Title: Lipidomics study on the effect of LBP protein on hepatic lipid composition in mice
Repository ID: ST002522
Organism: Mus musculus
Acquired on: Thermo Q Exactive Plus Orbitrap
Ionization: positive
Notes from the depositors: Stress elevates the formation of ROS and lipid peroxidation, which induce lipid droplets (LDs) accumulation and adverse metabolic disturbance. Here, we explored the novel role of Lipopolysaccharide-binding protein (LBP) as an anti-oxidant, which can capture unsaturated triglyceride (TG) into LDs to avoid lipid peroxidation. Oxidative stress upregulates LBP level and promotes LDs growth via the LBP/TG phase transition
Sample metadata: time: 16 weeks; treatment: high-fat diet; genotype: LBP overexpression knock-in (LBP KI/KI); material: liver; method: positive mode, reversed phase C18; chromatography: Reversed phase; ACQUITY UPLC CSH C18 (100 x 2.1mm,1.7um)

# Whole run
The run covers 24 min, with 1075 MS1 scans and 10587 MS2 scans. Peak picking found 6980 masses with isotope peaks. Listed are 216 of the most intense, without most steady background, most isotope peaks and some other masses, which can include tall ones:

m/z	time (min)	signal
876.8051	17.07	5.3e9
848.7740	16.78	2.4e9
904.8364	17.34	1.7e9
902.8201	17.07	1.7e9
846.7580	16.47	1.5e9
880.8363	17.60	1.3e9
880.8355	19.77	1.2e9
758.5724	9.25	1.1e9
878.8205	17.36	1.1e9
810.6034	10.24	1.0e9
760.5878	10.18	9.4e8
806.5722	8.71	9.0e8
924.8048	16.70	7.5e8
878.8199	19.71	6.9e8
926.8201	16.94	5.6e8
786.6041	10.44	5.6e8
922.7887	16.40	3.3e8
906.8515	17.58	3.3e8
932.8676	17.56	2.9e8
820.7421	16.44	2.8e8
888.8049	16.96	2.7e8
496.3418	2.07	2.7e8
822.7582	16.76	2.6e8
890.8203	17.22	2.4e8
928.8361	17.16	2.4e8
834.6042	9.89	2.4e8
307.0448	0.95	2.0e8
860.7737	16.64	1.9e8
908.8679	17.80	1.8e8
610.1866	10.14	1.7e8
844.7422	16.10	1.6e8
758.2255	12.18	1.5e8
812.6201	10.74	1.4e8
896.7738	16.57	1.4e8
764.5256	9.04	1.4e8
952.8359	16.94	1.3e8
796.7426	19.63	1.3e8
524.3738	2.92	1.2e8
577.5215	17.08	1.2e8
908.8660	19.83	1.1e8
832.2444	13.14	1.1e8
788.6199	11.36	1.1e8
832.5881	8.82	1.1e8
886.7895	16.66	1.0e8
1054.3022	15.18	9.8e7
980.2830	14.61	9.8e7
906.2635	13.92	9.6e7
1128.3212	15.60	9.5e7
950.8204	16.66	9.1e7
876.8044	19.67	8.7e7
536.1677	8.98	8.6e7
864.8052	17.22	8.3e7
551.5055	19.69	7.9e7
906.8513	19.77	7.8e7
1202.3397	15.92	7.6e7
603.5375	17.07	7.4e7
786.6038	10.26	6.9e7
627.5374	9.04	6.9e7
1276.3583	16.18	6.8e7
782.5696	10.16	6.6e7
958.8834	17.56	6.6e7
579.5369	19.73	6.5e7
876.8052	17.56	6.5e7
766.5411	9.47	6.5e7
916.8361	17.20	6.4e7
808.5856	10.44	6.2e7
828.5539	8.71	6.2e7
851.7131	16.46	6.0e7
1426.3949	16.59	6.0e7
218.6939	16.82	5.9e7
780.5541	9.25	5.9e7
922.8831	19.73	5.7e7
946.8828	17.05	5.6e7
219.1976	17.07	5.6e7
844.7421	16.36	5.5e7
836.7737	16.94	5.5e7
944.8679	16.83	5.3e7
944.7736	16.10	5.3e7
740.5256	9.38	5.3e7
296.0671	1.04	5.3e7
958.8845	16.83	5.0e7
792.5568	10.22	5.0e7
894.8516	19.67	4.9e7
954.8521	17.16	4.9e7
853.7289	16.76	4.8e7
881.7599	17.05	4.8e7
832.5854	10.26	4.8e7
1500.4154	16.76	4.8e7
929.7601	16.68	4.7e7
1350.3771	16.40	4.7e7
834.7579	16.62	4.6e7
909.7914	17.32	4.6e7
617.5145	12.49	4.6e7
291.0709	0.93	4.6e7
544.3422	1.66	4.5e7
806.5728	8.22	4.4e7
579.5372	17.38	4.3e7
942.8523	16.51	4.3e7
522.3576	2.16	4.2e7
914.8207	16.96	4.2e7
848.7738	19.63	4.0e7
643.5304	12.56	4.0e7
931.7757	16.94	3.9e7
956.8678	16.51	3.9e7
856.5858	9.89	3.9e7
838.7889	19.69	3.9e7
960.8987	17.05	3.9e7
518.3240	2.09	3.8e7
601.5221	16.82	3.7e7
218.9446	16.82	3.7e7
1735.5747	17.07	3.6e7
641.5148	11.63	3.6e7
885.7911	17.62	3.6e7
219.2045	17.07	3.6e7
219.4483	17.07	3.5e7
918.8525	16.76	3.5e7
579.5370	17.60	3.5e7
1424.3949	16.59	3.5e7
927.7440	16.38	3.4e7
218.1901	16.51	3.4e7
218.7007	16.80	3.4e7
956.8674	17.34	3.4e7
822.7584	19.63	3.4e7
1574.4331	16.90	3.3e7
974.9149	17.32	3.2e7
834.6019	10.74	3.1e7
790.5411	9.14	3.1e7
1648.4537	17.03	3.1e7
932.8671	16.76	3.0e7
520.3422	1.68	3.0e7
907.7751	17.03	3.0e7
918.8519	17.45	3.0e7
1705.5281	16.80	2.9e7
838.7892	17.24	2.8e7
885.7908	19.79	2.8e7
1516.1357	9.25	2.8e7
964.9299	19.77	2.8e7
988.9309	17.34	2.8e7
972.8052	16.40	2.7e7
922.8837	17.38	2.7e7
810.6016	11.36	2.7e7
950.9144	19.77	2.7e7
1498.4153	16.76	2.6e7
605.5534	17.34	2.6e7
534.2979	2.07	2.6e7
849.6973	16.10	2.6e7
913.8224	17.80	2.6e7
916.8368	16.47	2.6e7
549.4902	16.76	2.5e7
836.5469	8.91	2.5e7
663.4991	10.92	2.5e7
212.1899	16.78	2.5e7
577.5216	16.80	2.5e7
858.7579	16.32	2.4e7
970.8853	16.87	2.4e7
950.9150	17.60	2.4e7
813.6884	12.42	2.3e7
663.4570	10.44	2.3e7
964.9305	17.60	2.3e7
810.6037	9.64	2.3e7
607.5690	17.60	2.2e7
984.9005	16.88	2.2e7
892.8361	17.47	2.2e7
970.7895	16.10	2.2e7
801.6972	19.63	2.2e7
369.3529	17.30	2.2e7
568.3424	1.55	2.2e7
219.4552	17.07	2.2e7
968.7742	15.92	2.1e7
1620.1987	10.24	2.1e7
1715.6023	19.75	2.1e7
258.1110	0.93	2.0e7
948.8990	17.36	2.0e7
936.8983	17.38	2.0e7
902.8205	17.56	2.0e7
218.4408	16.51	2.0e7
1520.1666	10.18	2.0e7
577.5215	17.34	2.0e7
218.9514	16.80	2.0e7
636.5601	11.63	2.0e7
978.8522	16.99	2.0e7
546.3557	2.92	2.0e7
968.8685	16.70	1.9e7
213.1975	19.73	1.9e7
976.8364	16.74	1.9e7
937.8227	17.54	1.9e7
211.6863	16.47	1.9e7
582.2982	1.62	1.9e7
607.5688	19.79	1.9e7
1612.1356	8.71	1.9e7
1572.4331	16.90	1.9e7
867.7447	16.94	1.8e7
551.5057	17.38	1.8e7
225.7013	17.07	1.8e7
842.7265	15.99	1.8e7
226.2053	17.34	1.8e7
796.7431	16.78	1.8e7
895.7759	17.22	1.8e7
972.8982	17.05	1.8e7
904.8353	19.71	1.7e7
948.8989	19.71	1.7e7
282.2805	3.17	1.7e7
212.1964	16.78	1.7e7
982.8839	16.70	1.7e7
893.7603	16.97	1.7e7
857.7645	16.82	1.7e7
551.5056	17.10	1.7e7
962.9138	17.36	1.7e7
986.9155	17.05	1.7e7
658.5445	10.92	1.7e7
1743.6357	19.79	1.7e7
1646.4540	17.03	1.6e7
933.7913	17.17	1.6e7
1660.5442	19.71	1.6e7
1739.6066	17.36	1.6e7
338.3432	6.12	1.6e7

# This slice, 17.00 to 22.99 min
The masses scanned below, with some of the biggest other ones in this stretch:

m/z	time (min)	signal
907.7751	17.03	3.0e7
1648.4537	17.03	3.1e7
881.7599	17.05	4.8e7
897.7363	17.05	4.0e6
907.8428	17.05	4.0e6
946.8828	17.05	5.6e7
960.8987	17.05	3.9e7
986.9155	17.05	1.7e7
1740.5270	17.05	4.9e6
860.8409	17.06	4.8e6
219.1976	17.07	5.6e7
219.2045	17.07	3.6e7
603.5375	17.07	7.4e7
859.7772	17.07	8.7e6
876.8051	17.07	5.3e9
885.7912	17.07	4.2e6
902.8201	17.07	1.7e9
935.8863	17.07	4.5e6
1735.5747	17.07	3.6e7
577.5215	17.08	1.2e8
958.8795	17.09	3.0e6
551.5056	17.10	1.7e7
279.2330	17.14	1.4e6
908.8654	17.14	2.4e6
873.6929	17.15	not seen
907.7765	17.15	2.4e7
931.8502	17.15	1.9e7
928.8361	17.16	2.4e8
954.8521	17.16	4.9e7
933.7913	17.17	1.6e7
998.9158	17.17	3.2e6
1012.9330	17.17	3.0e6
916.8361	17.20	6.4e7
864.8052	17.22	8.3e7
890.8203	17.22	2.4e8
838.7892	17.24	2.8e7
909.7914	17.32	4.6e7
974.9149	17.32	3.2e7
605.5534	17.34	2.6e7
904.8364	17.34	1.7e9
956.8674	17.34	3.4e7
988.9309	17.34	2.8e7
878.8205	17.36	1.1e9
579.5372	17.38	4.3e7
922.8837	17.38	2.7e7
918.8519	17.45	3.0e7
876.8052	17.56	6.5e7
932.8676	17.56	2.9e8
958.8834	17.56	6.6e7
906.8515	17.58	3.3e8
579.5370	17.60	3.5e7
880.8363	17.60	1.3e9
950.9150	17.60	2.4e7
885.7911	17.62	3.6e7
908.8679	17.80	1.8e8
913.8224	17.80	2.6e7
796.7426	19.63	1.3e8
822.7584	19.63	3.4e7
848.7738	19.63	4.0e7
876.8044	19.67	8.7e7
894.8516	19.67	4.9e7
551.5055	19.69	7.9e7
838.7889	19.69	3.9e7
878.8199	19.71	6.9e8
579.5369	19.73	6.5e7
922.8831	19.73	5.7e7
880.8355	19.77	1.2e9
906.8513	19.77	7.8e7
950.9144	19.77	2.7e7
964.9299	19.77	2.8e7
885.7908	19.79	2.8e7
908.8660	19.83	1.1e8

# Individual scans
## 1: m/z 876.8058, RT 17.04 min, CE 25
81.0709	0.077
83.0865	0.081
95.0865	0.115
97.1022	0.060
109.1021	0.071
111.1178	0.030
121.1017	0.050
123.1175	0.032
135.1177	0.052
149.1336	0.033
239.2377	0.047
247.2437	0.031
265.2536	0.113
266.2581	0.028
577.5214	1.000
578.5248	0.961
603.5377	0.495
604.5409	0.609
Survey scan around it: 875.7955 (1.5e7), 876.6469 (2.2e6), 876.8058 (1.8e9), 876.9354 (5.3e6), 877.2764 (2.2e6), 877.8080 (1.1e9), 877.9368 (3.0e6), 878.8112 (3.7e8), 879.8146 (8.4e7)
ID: [M+NH4]+ of TG 52:2, C55H102O6 (rule-based lipid annotation). Only the total of carbons and double bonds is known.
Peak assignments:
  m/z 603.5377 C39H71O4+
  m/z 577.5214 C37H69O4+
  m/z 135.1177 C10H15+
  m/z 121.1017 C9H13+
  m/z 109.1021 C8H13+
  m/z 97.1022 C7H13+
  m/z 95.0865 C7H11+
  m/z 83.0865 C6H11+
  m/z 81.0709 C6H9+

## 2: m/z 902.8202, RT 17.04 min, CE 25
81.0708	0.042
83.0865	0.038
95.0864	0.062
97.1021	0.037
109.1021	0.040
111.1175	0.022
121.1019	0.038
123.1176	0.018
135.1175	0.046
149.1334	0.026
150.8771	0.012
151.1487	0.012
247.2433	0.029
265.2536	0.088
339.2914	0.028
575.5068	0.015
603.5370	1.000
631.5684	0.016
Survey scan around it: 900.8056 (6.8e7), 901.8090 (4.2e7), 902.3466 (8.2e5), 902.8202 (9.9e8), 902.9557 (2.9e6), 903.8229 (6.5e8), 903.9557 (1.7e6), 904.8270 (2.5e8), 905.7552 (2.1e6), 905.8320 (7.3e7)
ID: Lipid: TG 54:3 (C57H104O6, [M+NH4]+). Sum composition; the individual chains are not resolved.
Peak assignments:
  m/z 135.1175 C10H15+
  m/z 95.0864 C7H11+
  m/z 81.0708 C6H9+

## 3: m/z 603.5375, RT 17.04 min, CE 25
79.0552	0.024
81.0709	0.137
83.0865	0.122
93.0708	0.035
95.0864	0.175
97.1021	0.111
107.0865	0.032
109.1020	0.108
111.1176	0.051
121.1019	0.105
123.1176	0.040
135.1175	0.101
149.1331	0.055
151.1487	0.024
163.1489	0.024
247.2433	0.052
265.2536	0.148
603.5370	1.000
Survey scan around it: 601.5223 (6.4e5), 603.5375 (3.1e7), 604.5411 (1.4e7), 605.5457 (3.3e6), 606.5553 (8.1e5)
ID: Elutes with scan 1, which has this ion among its fragments, so it may be a piece formed before the scan. Without that clue: Ion formula C39H71O4+; adduct and structure open. (p = 1.00). Likely class: Glycerolipids.
Peak assignments:
  m/z 603.5370 precursor
  m/z 247.2433 C18H31+
  m/z 163.1489 C12H19+
  m/z 151.1487 C11H19+
  m/z 149.1331 C11H17+
  m/z 135.1175 C10H15+
  m/z 123.1176 C9H15+
  m/z 121.1019 C9H13+
  m/z 111.1176 C8H15+
  m/z 109.1020 C8H13+
  m/z 107.0865 C8H11+
  m/z 97.1021 C7H13+
  m/z 95.0864 C7H11+
  m/z 93.0708 C7H9+
  m/z 83.0865 C6H11+
  m/z 81.0709 C6H9+
  m/z 79.0552 C6H7+

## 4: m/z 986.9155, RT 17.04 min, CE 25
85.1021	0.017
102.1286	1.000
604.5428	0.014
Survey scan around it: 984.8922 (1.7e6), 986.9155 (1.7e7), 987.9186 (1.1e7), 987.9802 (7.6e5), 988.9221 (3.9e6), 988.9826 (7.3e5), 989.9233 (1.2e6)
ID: Best ion formula, uncertain: C63H120NO6+. (p = 0.81) Likely class: Glycerolipids.

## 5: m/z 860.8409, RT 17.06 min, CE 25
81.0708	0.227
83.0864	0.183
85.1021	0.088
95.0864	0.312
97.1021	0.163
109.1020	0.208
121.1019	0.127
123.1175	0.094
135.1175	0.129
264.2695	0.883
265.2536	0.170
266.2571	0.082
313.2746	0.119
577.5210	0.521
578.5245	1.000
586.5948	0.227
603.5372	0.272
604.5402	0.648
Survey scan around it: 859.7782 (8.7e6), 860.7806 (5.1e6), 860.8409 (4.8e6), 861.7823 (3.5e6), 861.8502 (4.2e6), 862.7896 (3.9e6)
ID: Low-mass fragments fit 135.1175 C10H15+, 123.1175 C9H15+, 121.1019 C9H13+, 109.1020 C8H13+, 97.1021 C7H13+, 95.0864 C7H11+, 85.1021 C6H13+, 83.0864 C6H11+, 81.0708 C6H9+. The spectrum may be mixed.

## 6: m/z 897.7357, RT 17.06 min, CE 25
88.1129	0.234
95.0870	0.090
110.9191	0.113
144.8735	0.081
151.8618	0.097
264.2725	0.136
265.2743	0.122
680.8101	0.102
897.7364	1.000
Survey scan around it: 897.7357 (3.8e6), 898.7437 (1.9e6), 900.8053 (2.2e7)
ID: Comes out with scan 1, and the two masses fit one molecule, C55H102O6, as [M+NH4]+ there and [M+K]+ here. The ion is then C55H102KO6+.

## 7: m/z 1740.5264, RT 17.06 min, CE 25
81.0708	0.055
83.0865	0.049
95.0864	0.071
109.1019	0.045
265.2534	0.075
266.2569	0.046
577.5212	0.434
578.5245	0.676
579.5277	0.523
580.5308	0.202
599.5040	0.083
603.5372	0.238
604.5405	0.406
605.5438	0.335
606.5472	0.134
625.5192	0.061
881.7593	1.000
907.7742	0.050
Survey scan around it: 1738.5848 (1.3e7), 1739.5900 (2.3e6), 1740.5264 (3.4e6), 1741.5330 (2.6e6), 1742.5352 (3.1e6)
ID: Comes out with scan 1, and the two masses fit one molecule, C55H102O6, as [M+NH4]+ there and [2M+Na]+ here. So this ion is probably C110H204NaO12+.

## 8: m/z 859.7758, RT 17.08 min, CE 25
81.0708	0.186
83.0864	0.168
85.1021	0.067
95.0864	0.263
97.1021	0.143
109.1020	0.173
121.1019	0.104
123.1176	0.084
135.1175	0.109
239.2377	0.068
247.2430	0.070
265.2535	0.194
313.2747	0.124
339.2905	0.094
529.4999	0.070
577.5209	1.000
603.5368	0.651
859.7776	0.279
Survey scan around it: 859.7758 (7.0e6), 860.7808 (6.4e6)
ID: Appears at about the same time as scan 1, and together they fit one molecule, C55H102O6, as [M+NH4]+ there and [M+H]+ here. So this ion is probably C55H103O6+.

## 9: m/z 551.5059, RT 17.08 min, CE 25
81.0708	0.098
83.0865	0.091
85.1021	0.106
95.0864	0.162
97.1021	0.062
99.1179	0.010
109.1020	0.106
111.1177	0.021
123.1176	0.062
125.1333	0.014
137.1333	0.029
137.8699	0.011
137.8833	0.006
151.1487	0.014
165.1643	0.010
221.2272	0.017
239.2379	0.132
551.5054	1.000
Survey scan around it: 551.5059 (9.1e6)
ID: Ion formula C35H67O4+; adduct and structure open. (p = 1.00). Likely class: Glycerolipids.
Peak assignments:
  m/z 551.5054 precursor
  m/z 239.2379 C16H31O+
  m/z 221.2272 C16H29+
  m/z 165.1643 C12H21+
  m/z 151.1487 C11H19+
  m/z 137.1333 C10H17+
  m/z 125.1333 C9H17+
  m/z 123.1176 C9H15+
  m/z 111.1177 C8H15+
  m/z 109.1020 C8H13+
  m/z 99.1179 C7H15+
  m/z 97.1021 C7H13+
  m/z 95.0864 C7H11+
  m/z 85.1021 C6H13+
  m/z 83.0865 C6H11+
  m/z 81.0708 C6H9+

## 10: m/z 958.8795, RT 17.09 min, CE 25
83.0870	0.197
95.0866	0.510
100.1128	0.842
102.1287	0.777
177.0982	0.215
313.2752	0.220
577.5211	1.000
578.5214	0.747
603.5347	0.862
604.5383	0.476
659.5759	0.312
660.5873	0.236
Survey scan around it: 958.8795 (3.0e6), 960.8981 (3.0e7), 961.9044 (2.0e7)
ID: Ion formula C61H116NO6+; adduct and structure open. (p = 0.92). Likely class: Glycerolipids. A better scan would help confirm this.
Peak assignments:
  m/z 578.5214 C36H68NO4+
  m/z 313.2752 C19H37O3+
  m/z 95.0866 C7H11+
  m/z 83.0870 C6H11+

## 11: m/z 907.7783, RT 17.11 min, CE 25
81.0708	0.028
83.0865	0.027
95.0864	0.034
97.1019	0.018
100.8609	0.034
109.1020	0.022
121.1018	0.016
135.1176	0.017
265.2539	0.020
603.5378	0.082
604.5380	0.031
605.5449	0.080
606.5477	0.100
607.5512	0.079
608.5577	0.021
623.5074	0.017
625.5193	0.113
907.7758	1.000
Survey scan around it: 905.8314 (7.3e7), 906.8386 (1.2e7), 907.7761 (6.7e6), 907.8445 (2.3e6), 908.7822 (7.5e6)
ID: Likely formula C57H104O6 ([M+Na]+, ion C57H104NaO6+). (p = 0.93). Likely class: Glycerolipids.
Peak assignments:
  m/z 907.7758 precursor
  m/z 625.5193 C39H70NaO4+
  m/z 623.5074 C39H68NaO4+
  m/z 607.5512 C42H71O2+
  m/z 265.2539 C18H33O+
  m/z 135.1176 C10H15+
  m/z 121.1018 C9H13+
  m/z 109.1020 C8H13+
  m/z 97.1019 C7H13+
  m/z 95.0864 C7H11+
  m/z 83.0865 C6H11+
  m/z 81.0708 C6H9+

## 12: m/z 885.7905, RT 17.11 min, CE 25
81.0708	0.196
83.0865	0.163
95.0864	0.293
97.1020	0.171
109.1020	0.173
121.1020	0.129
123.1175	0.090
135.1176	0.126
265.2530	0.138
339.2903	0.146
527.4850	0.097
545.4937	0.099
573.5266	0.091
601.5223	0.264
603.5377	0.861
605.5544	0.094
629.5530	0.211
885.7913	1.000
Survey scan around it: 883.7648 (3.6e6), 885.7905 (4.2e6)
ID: Elutes with scan 2, and together they fit one molecule, C57H104O6, as [M+NH4]+ there and [M+H]+ here. Level 3: C57H104O6 | [M+H]+ | TG 54:3 or isomer. Belongs to triacylglycerol.
Peak assignments:
  m/z 885.7913 precursor
  m/z 603.5377 C39H71O4+
  m/z 135.1176 C10H15+
  m/z 123.1175 C9H15+
  m/z 121.1020 C9H13+
  m/z 109.1020 C8H13+
  m/z 97.1020 C7H13+
  m/z 95.0864 C7H11+
  m/z 83.0865 C6H11+
  m/z 81.0708 C6H9+

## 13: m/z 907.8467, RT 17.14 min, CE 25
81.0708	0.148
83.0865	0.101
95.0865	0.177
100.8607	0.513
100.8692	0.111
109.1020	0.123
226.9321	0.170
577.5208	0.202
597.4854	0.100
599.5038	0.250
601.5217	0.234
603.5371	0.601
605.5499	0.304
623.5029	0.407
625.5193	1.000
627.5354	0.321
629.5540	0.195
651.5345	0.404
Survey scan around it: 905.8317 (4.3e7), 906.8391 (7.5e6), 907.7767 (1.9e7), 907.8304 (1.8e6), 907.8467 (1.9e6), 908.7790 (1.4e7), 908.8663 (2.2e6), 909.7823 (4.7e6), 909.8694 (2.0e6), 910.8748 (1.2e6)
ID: Ion formula C56H111N2O6+; adduct and structure open. This ion alone may not settle the call. (p = 0.96).
Peak assignments:
  m/z 629.5540 C36H73N2O6+
  m/z 627.5354 C36H71N2O6+
  m/z 625.5193 C36H69N2O6+
  m/z 605.5499 C34H73N2O6+
  m/z 603.5371 C34H71N2O6+
  m/z 601.5217 C34H69N2O6+
  m/z 599.5038 C34H67N2O6+
  m/z 577.5208 C32H69N2O6+
  m/z 109.1020 C8H13+
  m/z 95.0865 C7H11+
  m/z 83.0865 C6H11+
  m/z 81.0708 C6H9+

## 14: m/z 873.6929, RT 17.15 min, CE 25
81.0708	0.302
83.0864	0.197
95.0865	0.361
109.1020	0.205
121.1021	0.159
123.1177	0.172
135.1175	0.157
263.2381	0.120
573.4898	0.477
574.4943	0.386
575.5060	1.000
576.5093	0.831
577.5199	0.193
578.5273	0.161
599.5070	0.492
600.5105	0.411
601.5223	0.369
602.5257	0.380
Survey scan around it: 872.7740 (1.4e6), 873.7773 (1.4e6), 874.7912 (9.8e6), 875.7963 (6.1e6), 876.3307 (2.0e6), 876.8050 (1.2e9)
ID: Low-mass fragments fit 135.1175 C10H15+, 123.1177 C9H15+, 121.1021 C9H13+, 109.1020 C8H13+, 95.0865 C7H11+, 83.0864 C6H11+, 81.0708 C6H9+.

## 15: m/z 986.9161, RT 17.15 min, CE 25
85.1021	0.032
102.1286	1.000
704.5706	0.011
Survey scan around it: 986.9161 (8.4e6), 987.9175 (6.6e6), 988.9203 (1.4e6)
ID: Best ion formula, uncertain: C63H120NO6+. (p = 0.84) Likely class: Glycerolipids.

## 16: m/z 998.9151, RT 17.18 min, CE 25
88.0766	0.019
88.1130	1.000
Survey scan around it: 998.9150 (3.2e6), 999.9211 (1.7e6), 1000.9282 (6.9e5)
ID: Best ion formula, uncertain: C64H120NO6+. (p = 0.72)

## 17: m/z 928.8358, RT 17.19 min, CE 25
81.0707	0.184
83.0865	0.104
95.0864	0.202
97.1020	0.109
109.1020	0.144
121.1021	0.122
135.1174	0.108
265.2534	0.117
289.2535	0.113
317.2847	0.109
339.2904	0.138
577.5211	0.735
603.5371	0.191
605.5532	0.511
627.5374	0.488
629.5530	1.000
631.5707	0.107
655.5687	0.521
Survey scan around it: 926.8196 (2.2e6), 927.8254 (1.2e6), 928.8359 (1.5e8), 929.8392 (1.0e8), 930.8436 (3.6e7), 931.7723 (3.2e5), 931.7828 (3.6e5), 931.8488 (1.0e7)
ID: Level 3: TG 56:4 | C59H106O6 | [M+NH4]+.
Peak assignments:
  m/z 655.5687 C43H75O4+
  m/z 631.5707 C41H75O4+
  m/z 629.5530 C41H73O4+
  m/z 627.5374 C41H71O4+
  m/z 605.5532 C39H73O4+
  m/z 603.5371 C39H71O4+
  m/z 135.1174 C10H15+
  m/z 121.1021 C9H13+
  m/z 109.1020 C8H13+
  m/z 97.1020 C7H13+
  m/z 95.0864 C7H11+
  m/z 83.0865 C6H11+
  m/z 81.0707 C6H9+

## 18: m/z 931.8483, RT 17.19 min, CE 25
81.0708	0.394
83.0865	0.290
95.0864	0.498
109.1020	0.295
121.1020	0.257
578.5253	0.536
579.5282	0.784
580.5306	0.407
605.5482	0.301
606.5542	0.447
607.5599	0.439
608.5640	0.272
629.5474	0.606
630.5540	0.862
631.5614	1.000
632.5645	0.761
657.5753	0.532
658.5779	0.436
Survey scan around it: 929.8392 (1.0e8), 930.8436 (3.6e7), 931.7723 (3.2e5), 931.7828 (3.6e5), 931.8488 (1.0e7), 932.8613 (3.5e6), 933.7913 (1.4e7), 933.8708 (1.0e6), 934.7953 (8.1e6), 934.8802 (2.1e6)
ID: Ion formula C58H111N2O6+; adduct and structure open. This ion alone may not settle the call. (p = 0.96).
Peak assignments:
  m/z 657.5753 C42H75NO4+•
  m/z 632.5645 C40H74NO4+
  m/z 608.5640 C38H74NO4+
  m/z 121.1020 C9H13+
  m/z 109.1020 C8H13+
  m/z 95.0864 C7H11+
  m/z 83.0865 C6H11+
  m/z 81.0708 C6H9+

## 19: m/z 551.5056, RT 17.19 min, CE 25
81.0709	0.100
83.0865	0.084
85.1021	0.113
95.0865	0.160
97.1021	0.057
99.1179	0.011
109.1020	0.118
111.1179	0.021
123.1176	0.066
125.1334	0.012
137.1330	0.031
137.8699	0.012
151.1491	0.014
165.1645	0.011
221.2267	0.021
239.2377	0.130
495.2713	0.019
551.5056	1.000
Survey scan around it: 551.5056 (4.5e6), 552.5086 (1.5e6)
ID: Ion formula C35H67O4+; adduct and structure open. (p = 1.00). Likely class: Glycerolipids.
Peak assignments:
  m/z 551.5056 precursor
  m/z 165.1645 C12H21+
  m/z 151.1491 C11H19+
  m/z 137.1330 C10H17+
  m/z 125.1334 C9H17+
  m/z 123.1176 C9H15+
  m/z 111.1179 C8H15+
  m/z 109.1020 C8H13+
  m/z 99.1179 C7H15+
  m/z 97.1021 C7H13+
  m/z 95.0865 C7H11+
  m/z 85.1021 C6H13+
  m/z 83.0865 C6H11+
  m/z 81.0709 C6H9+

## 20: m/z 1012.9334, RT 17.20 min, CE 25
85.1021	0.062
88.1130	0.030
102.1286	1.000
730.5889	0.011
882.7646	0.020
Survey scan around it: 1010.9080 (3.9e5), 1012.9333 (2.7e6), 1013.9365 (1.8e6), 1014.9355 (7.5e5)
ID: Best ion formula, uncertain: C65H122NO6+. (p = 0.88). Likely class: Glycerolipids.
Peak assignments:
  m/z 85.1021 C6H13+

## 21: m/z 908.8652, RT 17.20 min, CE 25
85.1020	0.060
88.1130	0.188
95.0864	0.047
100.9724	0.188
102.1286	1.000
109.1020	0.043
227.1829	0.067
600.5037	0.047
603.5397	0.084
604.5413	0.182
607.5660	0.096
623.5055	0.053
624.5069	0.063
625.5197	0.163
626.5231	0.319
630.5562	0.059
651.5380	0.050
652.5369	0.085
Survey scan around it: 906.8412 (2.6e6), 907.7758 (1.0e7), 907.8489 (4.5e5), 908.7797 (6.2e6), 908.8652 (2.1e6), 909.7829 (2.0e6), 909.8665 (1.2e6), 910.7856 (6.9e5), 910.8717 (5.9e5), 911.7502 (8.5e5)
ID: Ion formula C57H114NO6+; adduct and structure open. (p = 0.98) Likely class: Glycerolipids. A better scan would help confirm this. The spectrum may be mixed.
Peak assignments:
  m/z 109.1020 C8H13+
  m/z 95.0864 C7H11+
  m/z 85.1020 C6H13+

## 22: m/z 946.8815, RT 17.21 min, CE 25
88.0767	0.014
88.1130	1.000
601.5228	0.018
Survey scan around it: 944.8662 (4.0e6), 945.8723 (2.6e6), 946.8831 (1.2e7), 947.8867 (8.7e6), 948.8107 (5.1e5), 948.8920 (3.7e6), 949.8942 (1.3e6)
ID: Best ion formula, uncertain: C60H116NO6+. (p = 0.82) Likely class: Glycerolipids. A better scan would help confirm this.

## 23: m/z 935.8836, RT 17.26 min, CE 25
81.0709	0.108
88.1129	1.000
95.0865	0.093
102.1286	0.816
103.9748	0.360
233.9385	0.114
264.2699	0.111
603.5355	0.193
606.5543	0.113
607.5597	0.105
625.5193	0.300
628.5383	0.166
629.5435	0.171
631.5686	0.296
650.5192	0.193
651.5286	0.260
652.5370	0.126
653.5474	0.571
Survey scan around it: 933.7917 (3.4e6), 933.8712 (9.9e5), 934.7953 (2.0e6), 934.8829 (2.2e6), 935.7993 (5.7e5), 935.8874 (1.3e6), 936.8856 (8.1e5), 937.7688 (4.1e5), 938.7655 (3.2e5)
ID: Low-mass fragments fit 102.1286 C6H16N+, 95.0865 C7H11+, 88.1129 C5H14N+, 81.0709 C6H9+.

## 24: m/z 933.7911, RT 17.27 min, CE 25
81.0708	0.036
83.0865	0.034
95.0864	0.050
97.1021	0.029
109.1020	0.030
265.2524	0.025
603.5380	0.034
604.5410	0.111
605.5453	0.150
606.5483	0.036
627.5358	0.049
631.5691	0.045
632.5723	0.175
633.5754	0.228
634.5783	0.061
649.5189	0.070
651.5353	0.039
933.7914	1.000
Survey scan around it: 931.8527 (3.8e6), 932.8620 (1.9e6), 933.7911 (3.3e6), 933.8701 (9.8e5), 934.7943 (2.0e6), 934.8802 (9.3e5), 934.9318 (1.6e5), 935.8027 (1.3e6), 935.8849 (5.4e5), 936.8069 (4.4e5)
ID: Elutes with scan 17, and the two masses fit one molecule, C59H106O6, as [M+NH4]+ there and [M+Na]+ here. That would make the ion C59H106NaO6+.

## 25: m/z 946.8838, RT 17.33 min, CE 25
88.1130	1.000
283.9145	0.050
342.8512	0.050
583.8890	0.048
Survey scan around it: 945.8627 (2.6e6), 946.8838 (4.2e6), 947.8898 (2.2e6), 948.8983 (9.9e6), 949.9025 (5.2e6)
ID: Best ion formula, uncertain: C60H116NO6+. (p = 0.84) Likely class: Glycerolipids.

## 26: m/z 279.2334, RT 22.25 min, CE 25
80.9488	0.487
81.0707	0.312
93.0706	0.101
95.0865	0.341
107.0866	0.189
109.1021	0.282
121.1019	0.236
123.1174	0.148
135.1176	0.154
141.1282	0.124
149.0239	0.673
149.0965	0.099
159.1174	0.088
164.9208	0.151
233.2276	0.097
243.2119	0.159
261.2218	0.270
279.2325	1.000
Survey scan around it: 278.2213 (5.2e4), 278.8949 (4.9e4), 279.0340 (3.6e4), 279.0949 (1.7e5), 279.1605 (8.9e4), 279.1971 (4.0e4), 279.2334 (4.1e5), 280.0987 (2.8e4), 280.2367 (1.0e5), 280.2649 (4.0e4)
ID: Ion formula C18H31O2+; adduct and structure open. (p = 1.00) Likely class: Fatty Acyls. The spectrum may be mixed.
Peak assignments:
  m/z 279.2325 precursor
  m/z 243.2119 C18H27+
  m/z 233.2276 C17H29+
  m/z 149.0965 C10H13O+
  m/z 141.1282 C9H17O+
  m/z 135.1176 C10H15+
  m/z 123.1174 C9H15+
  m/z 121.1019 C9H13+
  m/z 109.1021 C8H13+
  m/z 107.0866 C8H11+
  m/z 95.0865 C7H11+
  m/z 93.0706 C7H9+
  m/z 81.0707 C6H9+

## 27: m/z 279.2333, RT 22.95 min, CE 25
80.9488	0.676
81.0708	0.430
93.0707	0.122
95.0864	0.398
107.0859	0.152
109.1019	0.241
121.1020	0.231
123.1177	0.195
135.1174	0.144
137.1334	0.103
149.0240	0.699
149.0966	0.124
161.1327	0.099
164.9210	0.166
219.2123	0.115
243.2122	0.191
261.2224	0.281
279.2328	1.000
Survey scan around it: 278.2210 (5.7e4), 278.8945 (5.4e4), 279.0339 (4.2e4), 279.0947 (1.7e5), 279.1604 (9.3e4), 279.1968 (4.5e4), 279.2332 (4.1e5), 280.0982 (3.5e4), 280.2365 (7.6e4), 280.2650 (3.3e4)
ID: Ion formula C18H31O2+; adduct and structure open. (p = 1.00) Likely class: Fatty Acyls. The spectrum may be mixed.
Peak assignments:
  m/z 279.2328 precursor
  m/z 261.2224 C18H29O+
  m/z 243.2122 C18H27+
  m/z 219.2123 C16H27+
  m/z 149.0966 C10H13O+
  m/z 137.1334 C10H17+
  m/z 135.1174 C10H15+
  m/z 123.1177 C9H15+
  m/z 121.1020 C9H13+
  m/z 109.1019 C8H13+
  m/z 107.0859 C8H11+
  m/z 95.0864 C7H11+
  m/z 93.0707 C7H9+
  m/z 81.0708 C6H9+

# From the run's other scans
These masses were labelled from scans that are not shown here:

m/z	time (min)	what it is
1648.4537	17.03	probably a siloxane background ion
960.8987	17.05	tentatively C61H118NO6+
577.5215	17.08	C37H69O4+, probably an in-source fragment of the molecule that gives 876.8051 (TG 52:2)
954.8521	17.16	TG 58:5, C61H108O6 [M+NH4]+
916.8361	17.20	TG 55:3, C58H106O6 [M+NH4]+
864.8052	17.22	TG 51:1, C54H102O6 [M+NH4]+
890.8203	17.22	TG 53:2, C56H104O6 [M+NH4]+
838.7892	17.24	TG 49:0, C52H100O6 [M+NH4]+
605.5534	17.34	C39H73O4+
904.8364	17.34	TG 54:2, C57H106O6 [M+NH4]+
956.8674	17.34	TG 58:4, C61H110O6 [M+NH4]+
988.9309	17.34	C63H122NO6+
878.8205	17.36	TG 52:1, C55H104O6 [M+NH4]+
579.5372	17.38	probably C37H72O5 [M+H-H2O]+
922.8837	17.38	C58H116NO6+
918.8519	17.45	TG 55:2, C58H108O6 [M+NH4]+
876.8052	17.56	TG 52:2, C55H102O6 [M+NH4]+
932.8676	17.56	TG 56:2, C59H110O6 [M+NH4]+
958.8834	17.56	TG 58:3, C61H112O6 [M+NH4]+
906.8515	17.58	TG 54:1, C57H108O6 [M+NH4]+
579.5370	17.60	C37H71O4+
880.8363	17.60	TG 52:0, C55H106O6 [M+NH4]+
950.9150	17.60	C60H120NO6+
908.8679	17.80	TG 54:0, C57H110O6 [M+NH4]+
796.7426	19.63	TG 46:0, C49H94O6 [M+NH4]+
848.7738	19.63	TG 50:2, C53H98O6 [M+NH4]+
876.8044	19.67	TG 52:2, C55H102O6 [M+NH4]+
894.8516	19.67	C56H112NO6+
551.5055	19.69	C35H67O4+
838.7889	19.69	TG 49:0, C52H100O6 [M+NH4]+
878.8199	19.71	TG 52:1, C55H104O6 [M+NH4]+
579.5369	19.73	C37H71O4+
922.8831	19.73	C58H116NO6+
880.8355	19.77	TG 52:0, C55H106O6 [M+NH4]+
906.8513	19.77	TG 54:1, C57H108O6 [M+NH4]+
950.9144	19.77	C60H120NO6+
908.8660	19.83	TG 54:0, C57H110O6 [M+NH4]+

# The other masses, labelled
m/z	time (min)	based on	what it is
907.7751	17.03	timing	probably [M+Na]+ of the molecule that gives 902.8201 (TG 54:3)
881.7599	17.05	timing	probably [M+Na]+ of the molecule that gives 876.8051 (TG 52:2)
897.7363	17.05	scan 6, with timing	probably [M+K]+ of the molecule that gives 876.8051 (TG 52:2)
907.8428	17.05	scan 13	probably C56H111N2O6+
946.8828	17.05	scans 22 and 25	tentatively C60H116NO6+
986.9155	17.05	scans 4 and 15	tentatively C63H120NO6+
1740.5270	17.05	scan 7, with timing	probably [2M+Na]+ of the molecule that gives 876.8051 (TG 52:2)
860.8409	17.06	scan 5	unknown
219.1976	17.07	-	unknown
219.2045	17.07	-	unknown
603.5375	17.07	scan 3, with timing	C39H71O4+, probably an in-source fragment of the molecule that gives 876.8051 (TG 52:2)
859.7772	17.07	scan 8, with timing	probably [M+H]+ of the molecule that gives 876.8051 (TG 52:2)
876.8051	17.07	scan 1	TG 52:2, C55H102O6 [M+NH4]+
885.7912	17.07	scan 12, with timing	probably [M+H]+ of the molecule that gives 902.8201 (TG 54:3)
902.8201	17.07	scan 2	TG 54:3, C57H104O6 [M+NH4]+
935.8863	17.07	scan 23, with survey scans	probably an isotope peak of 934.8839
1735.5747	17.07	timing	probably [2M+NH4]+ of the molecule that gives 876.8051 (TG 52:2)
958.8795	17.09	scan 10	probably C61H116NO6+
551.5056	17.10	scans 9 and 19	C35H67O4+
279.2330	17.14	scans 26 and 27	C18H31O2+ (the spectrum may be mixed)
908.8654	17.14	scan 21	probably C57H114NO6+ (the spectrum may be mixed)
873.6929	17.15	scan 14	unknown
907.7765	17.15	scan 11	probably C57H104O6 [M+Na]+
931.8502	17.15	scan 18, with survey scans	probably an isotope peak of 928.8361, and not the ion that its scan alone suggests
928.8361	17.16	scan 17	TG 56:4, C59H106O6 [M+NH4]+
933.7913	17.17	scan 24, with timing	probably [M+Na]+ of the molecule that gives 928.8361 (TG 56:4)
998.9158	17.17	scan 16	tentatively C64H120NO6+
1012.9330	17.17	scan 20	tentatively C65H122NO6+
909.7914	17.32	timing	probably [M+Na]+ of the molecule that gives 904.8364 (TG 54:2)
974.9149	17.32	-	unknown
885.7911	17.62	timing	probably [M+Na]+ of the molecule that gives 880.8363 (TG 52:0)
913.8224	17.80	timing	probably [M+Na]+ of the molecule that gives 908.8679 (TG 54:0)
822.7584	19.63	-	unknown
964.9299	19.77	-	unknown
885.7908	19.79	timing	probably [M+Na]+ of the molecule that gives 880.8355 (TG 52:0)

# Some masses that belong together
- At 17.07 min, 8 masses probably come from one molecule, TG 52:2 (C55H102O6): 876.8051 [M+NH4]+, 859.7772 [M+H]+, 881.7599 [M+Na]+, 897.7363 [M+K]+, 1740.5270 [2M+Na]+, 1735.5747 [2M+NH4]+, 577.5215 fragment and 603.5375 fragment.
- At 17.07 min, 3 masses probably come from one molecule, TG 54:3 (C57H104O6): 902.8201 [M+NH4]+, 885.7912 [M+H]+ and 907.7751 [M+Na]+.
- At 17.16 min, 2 masses probably come from one molecule, TG 56:4 (C59H106O6): 928.8361 [M+NH4]+ and 933.7913 [M+Na]+.
- At 17.34 min, 2 masses probably come from one molecule, TG 54:2 (C57H106O6): 904.8364 [M+NH4]+ and 909.7914 [M+Na]+.
- At 17.60 min, 2 masses probably come from one molecule, TG 52:0 (C55H106O6): 880.8363 [M+NH4]+ and 885.7911 [M+Na]+.
- At 17.80 min, 2 masses probably come from one molecule, TG 54:0 (C57H110O6): 908.8679 [M+NH4]+ and 913.8224 [M+Na]+.
- At 19.77 min, 2 masses probably come from one molecule, TG 52:0 (C55H106O6): 880.8355 [M+NH4]+ and 885.7908 [M+Na]+.